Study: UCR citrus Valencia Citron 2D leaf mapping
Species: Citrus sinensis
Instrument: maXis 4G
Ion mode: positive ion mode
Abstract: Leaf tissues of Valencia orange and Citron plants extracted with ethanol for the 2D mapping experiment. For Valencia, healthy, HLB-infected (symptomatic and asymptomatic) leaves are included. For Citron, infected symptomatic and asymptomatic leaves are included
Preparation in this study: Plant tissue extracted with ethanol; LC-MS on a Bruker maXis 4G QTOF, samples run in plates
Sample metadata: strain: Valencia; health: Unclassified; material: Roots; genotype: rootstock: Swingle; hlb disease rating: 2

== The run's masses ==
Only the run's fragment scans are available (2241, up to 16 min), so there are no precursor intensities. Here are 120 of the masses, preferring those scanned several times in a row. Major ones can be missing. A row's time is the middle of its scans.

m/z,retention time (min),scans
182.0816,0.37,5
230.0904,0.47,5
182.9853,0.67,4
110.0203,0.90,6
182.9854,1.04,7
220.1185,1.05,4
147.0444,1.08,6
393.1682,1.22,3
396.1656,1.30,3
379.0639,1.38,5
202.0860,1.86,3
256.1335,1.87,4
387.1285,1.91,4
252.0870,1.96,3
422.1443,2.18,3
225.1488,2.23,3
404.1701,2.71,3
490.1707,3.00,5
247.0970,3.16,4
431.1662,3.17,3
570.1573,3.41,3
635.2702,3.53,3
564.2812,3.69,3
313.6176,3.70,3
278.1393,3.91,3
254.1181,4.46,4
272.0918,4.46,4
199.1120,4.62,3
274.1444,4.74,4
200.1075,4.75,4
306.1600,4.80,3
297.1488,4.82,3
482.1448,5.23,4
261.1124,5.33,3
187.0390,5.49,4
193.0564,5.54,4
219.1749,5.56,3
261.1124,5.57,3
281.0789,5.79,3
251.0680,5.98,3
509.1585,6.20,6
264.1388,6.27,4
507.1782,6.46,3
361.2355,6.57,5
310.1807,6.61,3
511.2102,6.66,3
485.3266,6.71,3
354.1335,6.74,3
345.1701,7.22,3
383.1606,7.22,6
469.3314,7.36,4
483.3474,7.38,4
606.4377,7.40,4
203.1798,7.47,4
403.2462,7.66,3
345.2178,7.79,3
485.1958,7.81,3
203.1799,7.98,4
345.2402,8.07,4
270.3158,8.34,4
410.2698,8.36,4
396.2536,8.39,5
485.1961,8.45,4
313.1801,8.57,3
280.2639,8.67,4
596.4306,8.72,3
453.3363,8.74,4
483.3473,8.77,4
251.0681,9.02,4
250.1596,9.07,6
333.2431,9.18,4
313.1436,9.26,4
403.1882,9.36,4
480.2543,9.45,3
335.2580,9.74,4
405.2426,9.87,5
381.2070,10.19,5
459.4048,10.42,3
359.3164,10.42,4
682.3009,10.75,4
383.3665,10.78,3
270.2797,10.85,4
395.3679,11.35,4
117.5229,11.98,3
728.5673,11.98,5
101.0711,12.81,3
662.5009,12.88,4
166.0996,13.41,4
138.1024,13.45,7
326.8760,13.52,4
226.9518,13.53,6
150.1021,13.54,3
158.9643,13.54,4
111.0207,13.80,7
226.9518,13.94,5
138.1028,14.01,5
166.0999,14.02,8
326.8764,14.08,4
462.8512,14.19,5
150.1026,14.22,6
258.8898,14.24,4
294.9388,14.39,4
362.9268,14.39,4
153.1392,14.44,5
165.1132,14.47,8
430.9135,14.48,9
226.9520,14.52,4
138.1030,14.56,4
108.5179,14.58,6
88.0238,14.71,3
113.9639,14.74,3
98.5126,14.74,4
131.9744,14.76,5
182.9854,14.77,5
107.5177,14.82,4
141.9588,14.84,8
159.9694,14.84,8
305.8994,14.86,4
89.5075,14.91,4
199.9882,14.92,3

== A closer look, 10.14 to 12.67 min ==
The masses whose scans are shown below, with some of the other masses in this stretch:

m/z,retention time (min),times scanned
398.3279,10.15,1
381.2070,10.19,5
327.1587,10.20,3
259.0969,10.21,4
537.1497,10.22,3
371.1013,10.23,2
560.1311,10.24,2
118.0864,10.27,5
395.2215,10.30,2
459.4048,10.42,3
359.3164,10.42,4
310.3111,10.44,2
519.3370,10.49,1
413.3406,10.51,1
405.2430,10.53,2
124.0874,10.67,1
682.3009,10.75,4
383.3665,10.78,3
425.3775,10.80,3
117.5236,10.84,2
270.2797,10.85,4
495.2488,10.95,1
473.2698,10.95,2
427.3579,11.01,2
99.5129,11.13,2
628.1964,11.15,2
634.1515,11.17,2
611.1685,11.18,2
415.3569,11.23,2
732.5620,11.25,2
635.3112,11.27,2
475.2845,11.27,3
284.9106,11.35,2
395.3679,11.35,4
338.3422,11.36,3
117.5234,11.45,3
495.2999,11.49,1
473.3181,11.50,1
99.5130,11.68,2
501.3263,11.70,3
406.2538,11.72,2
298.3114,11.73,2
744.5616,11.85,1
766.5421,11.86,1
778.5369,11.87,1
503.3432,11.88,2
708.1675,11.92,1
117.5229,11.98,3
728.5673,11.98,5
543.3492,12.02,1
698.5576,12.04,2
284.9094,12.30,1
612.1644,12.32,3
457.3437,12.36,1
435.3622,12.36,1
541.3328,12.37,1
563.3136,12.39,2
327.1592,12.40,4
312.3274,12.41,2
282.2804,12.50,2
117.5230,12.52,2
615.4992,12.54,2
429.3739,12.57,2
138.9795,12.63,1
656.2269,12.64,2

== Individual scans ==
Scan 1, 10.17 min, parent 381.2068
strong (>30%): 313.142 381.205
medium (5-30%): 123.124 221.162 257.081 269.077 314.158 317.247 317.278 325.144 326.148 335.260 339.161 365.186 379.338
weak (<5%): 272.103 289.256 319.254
Ion C24H29O4+, likely [M+H]+ of C24H28O4; structure open. A better scan would help confirm this. Confidence 0.81.
Structure candidates for C24H28O4 [M+H]+, most likely first:
- Clausarin, C=CC(C)(C)c1cc2c(O)c3c(c(C(C)(C)C=C)c2oc1=O)OC(C)(C)C=C3 35%
- CC(C)=CCc1cc2c(O)c3c(c(CC=C(C)C)c2oc1=O)OC(C)(C)C=C3 5%
- none of these 60%
Peak assignments:
- 257.081 = C15H13O4+
- 313.142 = C19H21O4+ loss of C5H8
- 325.144 = C20H21O4+ loss of C4H8
- 339.161 = C21H23O4+ loss of C3H6
- 381.205 = C24H29O4+ (precursor)

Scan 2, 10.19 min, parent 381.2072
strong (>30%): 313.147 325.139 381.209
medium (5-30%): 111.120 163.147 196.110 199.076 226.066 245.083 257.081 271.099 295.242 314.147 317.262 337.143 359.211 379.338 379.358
The ion is C24H29O4+. A better scan would help confirm this. Some main peaks are unassigned, so the spectrum may be mixed.

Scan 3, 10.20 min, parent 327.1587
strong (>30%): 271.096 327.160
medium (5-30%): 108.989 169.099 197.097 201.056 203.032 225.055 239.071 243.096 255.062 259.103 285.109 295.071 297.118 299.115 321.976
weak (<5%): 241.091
The ion is C20H23O4+.

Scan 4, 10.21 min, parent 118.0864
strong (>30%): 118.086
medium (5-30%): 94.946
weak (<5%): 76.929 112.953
Ion formula probably C5H12NO2+. A better scan would help confirm this.

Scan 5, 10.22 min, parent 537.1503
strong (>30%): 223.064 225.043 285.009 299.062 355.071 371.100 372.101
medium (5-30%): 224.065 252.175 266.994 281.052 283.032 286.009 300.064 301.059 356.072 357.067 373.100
Reads as siloxane background ion. Confidence 0.95.

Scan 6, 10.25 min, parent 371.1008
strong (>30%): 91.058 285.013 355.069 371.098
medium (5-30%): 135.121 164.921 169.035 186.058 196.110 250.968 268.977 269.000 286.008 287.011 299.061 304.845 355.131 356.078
Reads as siloxane background ion. A better scan would help confirm this. Confidence 0.93.

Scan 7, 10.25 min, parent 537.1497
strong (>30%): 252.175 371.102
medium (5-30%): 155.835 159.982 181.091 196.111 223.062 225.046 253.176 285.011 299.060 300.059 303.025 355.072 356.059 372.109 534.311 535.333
Reads as siloxane background ion. Confidence 0.95.

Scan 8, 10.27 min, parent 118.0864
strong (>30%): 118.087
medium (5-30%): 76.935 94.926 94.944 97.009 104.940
The ion is C5H12NO2+.

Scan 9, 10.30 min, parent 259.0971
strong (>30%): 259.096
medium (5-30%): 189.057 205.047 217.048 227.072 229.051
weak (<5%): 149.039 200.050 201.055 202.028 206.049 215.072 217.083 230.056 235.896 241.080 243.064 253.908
Ion C15H15O4+, likely [M+H]+ of C15H14O4; structure open.

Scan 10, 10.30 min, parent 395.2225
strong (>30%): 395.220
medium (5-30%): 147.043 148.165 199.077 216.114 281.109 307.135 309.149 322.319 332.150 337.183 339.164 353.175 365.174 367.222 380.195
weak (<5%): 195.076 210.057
Ion formula probably C25H31O4+. A better scan would help confirm this.

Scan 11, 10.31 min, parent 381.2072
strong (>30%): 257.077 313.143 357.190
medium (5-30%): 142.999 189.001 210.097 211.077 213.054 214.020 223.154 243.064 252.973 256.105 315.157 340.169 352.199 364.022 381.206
Ion formula probably C24H29O4+. A better scan would help confirm this. Some main peaks are unassigned, so the spectrum may be mixed.

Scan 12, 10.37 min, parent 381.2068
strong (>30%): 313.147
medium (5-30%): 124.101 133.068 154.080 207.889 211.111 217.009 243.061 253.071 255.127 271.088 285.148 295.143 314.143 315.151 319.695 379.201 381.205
Ion formula probably C24H29O4+. The call may need more than this one scan.

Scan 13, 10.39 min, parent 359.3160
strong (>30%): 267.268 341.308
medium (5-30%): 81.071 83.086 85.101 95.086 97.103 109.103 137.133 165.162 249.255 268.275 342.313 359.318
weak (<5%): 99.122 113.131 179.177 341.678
Tentatively the lipid MG 18:0 (C21H42O4, [M+H]+). Confidence 0.66.
Peak assignments:
- 81.071 = C6H9+
- 83.086 = C6H11+
- 85.101 = C6H13+
- 95.086 = C7H11+
- 97.103 = C7H13+
- 109.103 = C8H13+
- 137.133 = C10H17+
- 267.268 = C18H35O+ loss of C3H8O3
- 341.308 = C21H41O3+ loss of H2O
- 359.318 = C21H43O4+ (precursor)

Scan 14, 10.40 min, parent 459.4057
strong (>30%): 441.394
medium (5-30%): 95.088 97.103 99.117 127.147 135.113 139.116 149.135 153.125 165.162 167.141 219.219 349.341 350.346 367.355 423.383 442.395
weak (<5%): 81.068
Ion formula probably C27H55O5+. Confidence 0.60.
Peak assignments:
- 97.103 = C7H13+
- 99.117 = C7H15+
- 127.147 = C9H19+
- 367.355 = C24H47O2+ loss of C3H8O3
- 423.383 = C27H51O3+ loss of 2 H2O
- 441.394 = C27H53O4+ loss of H2O

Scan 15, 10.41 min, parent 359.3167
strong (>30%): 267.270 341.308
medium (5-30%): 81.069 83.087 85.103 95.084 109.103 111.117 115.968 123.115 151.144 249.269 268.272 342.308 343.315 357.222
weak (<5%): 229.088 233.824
Tentatively the lipid MG 18:0 (C21H42O4, [M+H]+). A better scan would help confirm this. Confidence 0.54.
Peak assignments:
- 81.069 = C6H9+
- 85.103 = C6H13+
- 109.103 = C8H13+
- 111.117 = C8H15+
- 267.270 = C18H35O+ loss of C3H8O3
- 341.308 = C21H41O3+ loss of H2O

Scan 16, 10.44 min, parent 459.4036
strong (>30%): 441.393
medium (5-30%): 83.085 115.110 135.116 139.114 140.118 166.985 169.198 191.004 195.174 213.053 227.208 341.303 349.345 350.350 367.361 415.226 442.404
Tentatively the lipid MG 24:0;O (C27H54O5, [M+H]+). Confidence 0.58.
Peak assignments:
- 83.085 = C6H11+
- 135.116 = C10H15+
- 195.174 = C13H23O+
- 341.303 = C21H41O3+
- 349.345 = C24H45O+
- 367.361 = C24H47O2+ loss of C3H8O3
- 441.393 = C27H53O4+ loss of H2O

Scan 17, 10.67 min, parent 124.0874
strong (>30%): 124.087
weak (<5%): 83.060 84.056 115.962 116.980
The ion is C6H10N3+. Confidence 1.00.
Peak assignments:
- 83.060 = C4H7N2+ loss of C2H3N
- 84.056 = C3H6N3+ loss of C3H4
- 124.087 = C6H10N3+ (precursor)

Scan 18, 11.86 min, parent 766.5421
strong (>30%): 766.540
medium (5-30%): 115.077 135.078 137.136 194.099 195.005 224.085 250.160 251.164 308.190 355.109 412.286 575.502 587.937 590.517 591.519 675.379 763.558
Ion formula probably C41H77NNaO10+. This ion alone may not settle the call.

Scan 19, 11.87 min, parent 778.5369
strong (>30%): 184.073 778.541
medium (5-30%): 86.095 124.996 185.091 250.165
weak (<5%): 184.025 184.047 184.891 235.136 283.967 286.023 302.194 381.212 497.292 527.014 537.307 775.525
PC 36:6, C44H76NO8P, [M+H]+; phosphatidylcholine by its class-specific fragments.
Peak assignments:
- 184.025 = C7H6NO5+
- 184.073 = C5H15NO4P+
- 250.165 = C11H24NO5+
- 302.194 = C15H28NO5+
- 778.541 = C44H77NO8P+ (precursor)

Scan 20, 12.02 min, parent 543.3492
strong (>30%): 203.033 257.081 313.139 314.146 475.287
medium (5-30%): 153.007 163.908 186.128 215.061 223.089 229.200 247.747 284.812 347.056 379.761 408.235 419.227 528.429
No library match. Formula: undetermined. Losses from the precursor: C5H8 to 475.287.

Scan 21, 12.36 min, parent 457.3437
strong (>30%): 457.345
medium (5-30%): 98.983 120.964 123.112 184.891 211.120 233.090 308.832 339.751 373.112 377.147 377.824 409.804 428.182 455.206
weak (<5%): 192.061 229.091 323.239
Tentatively Tris(2-ethylhexyl)phosphate, CCCCC(CC)COP(=O)(OCC(CC)CCCC)OCC(CC)CCCC (C24H51O4P, [M+Na]+).

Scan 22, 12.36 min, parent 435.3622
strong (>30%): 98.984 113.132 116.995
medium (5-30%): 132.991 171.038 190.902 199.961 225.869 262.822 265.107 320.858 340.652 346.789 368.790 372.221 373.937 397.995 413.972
Comes out with scan 21, and together they fit one molecule, C24H51O4P, as [M+Na]+ there and [M+H]+ here. The ion is then C24H52O4P+.
Structure candidates for C24H51O4P [M+H]+, most likely first:
- Tris(2-ethylhexyl)phosphate, CCCCC(CC)COP(=O)(OCC(CC)CCCC)OCC(CC)CCCC 25%
- none of these 75%
Peak assignments:
- 98.984 = H4O4P+
- 113.132 = C8H17+

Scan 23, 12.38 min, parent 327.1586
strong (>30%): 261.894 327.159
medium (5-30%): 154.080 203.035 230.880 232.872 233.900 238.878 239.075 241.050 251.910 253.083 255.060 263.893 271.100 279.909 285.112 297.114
Ion formula probably C20H23O4+. Some main peaks are unassigned, so the spectrum may be mixed.

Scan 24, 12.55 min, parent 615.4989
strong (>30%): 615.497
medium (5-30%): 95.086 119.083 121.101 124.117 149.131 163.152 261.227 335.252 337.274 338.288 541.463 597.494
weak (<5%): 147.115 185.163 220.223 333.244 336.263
Ion formula probably C39H67O5+.

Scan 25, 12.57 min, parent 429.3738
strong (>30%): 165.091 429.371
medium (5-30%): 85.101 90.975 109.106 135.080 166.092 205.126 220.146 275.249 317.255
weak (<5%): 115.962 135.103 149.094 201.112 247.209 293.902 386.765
Ion formula probably C29H49O2+.

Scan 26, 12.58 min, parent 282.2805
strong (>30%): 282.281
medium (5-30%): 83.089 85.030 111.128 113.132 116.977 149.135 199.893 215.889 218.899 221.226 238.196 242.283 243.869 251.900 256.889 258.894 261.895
Ion formula probably C18H36NO+. A better scan would help confirm this.

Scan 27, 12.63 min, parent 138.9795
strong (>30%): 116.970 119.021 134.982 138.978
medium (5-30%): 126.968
Reads as inorganic or metal-containing ion. A better scan would help confirm this. Confidence 0.77.

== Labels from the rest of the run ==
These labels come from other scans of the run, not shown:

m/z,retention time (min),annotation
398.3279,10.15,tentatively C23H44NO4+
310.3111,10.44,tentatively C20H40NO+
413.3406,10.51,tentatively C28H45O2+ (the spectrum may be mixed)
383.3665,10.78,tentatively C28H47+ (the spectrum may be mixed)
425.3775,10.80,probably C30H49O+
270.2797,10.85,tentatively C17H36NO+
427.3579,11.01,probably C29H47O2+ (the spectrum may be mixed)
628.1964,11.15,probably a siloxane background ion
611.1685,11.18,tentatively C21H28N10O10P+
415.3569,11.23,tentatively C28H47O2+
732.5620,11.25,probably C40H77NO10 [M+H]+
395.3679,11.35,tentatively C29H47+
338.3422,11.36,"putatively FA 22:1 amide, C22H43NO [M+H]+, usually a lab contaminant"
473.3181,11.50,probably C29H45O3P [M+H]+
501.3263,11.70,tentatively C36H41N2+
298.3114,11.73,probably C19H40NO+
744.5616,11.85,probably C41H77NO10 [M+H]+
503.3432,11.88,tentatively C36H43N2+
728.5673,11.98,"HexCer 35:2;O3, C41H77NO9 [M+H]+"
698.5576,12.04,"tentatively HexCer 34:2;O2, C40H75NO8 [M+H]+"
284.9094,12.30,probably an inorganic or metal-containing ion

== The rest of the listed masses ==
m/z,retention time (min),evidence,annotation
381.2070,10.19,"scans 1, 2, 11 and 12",probably C24H28O4 [M+H]+
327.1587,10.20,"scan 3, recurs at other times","probably C20H23O4+ (perhaps background, or a peak's tail)"
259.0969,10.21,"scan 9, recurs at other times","probably C15H14O4 [M+H]+ (perhaps background, or a peak's tail)"
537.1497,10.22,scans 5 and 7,probably a siloxane background ion
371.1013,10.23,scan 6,probably a siloxane background ion
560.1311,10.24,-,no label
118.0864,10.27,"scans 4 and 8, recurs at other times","tentatively C5H12NO2+ (perhaps background, or a peak's tail)"
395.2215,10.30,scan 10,tentatively C25H31O4+
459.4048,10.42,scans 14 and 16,"tentatively MG 24:0;O, C27H54O5 [M+H]+"
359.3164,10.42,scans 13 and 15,"tentatively MG 18:0, C21H42O4 [M+H]+"
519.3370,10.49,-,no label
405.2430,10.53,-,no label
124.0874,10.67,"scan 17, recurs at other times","C6H10N3+ (perhaps background, or a peak's tail)"
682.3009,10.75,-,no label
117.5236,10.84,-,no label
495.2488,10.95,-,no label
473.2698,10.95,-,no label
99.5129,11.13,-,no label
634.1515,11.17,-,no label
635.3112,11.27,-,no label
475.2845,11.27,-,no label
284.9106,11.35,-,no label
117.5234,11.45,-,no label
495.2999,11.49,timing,probably [M+Na]+ of the molecule that gives 473.3181 (C29H45O3P)
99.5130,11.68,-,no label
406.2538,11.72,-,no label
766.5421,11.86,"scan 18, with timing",probably [M+Na]+ of the molecule that gives 744.5616 (C41H77NO10)
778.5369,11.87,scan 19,"PC 36:6, C44H76NO8P [M+H]+"
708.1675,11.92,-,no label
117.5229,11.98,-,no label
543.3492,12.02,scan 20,no label
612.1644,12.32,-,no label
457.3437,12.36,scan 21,"tentatively Tris(2-ethylhexyl)phosphate, C24H51O4P [M+Na]+, usually a lab contaminant"
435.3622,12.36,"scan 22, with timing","probably [M+H]+ of the molecule that gives 457.3437 (tentatively Tris(2-ethylhexyl)phosphate), usually a lab contaminant"
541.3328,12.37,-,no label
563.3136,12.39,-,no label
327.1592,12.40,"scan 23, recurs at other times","tentatively C20H23O4+ (the spectrum may be mixed) (perhaps background, or a peak's tail)"
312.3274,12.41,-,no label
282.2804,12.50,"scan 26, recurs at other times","tentatively C18H36NO+ (perhaps background, or a peak's tail)"
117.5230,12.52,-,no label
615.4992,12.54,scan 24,tentatively C39H67O5+
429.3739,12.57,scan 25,tentatively C29H49O2+
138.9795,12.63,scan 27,probably an inorganic or metal-containing ion
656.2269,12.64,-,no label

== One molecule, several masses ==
- At 11.50 min, 2 masses probably come from one molecule, C29H45O3P: 473.3181 [M+H]+ and 495.2999 [M+Na]+.
- At 11.85 min, 2 masses probably come from one molecule, C41H77NO10: 744.5616 [M+H]+ and 766.5421 [M+Na]+.
- At 12.36 min, 2 masses probably come from one molecule, tentatively Tris(2-ethylhexyl)phosphate (C24H51O4P), usually a lab contaminant: 457.3437 [M+Na]+ and 435.3622 [M+H]+.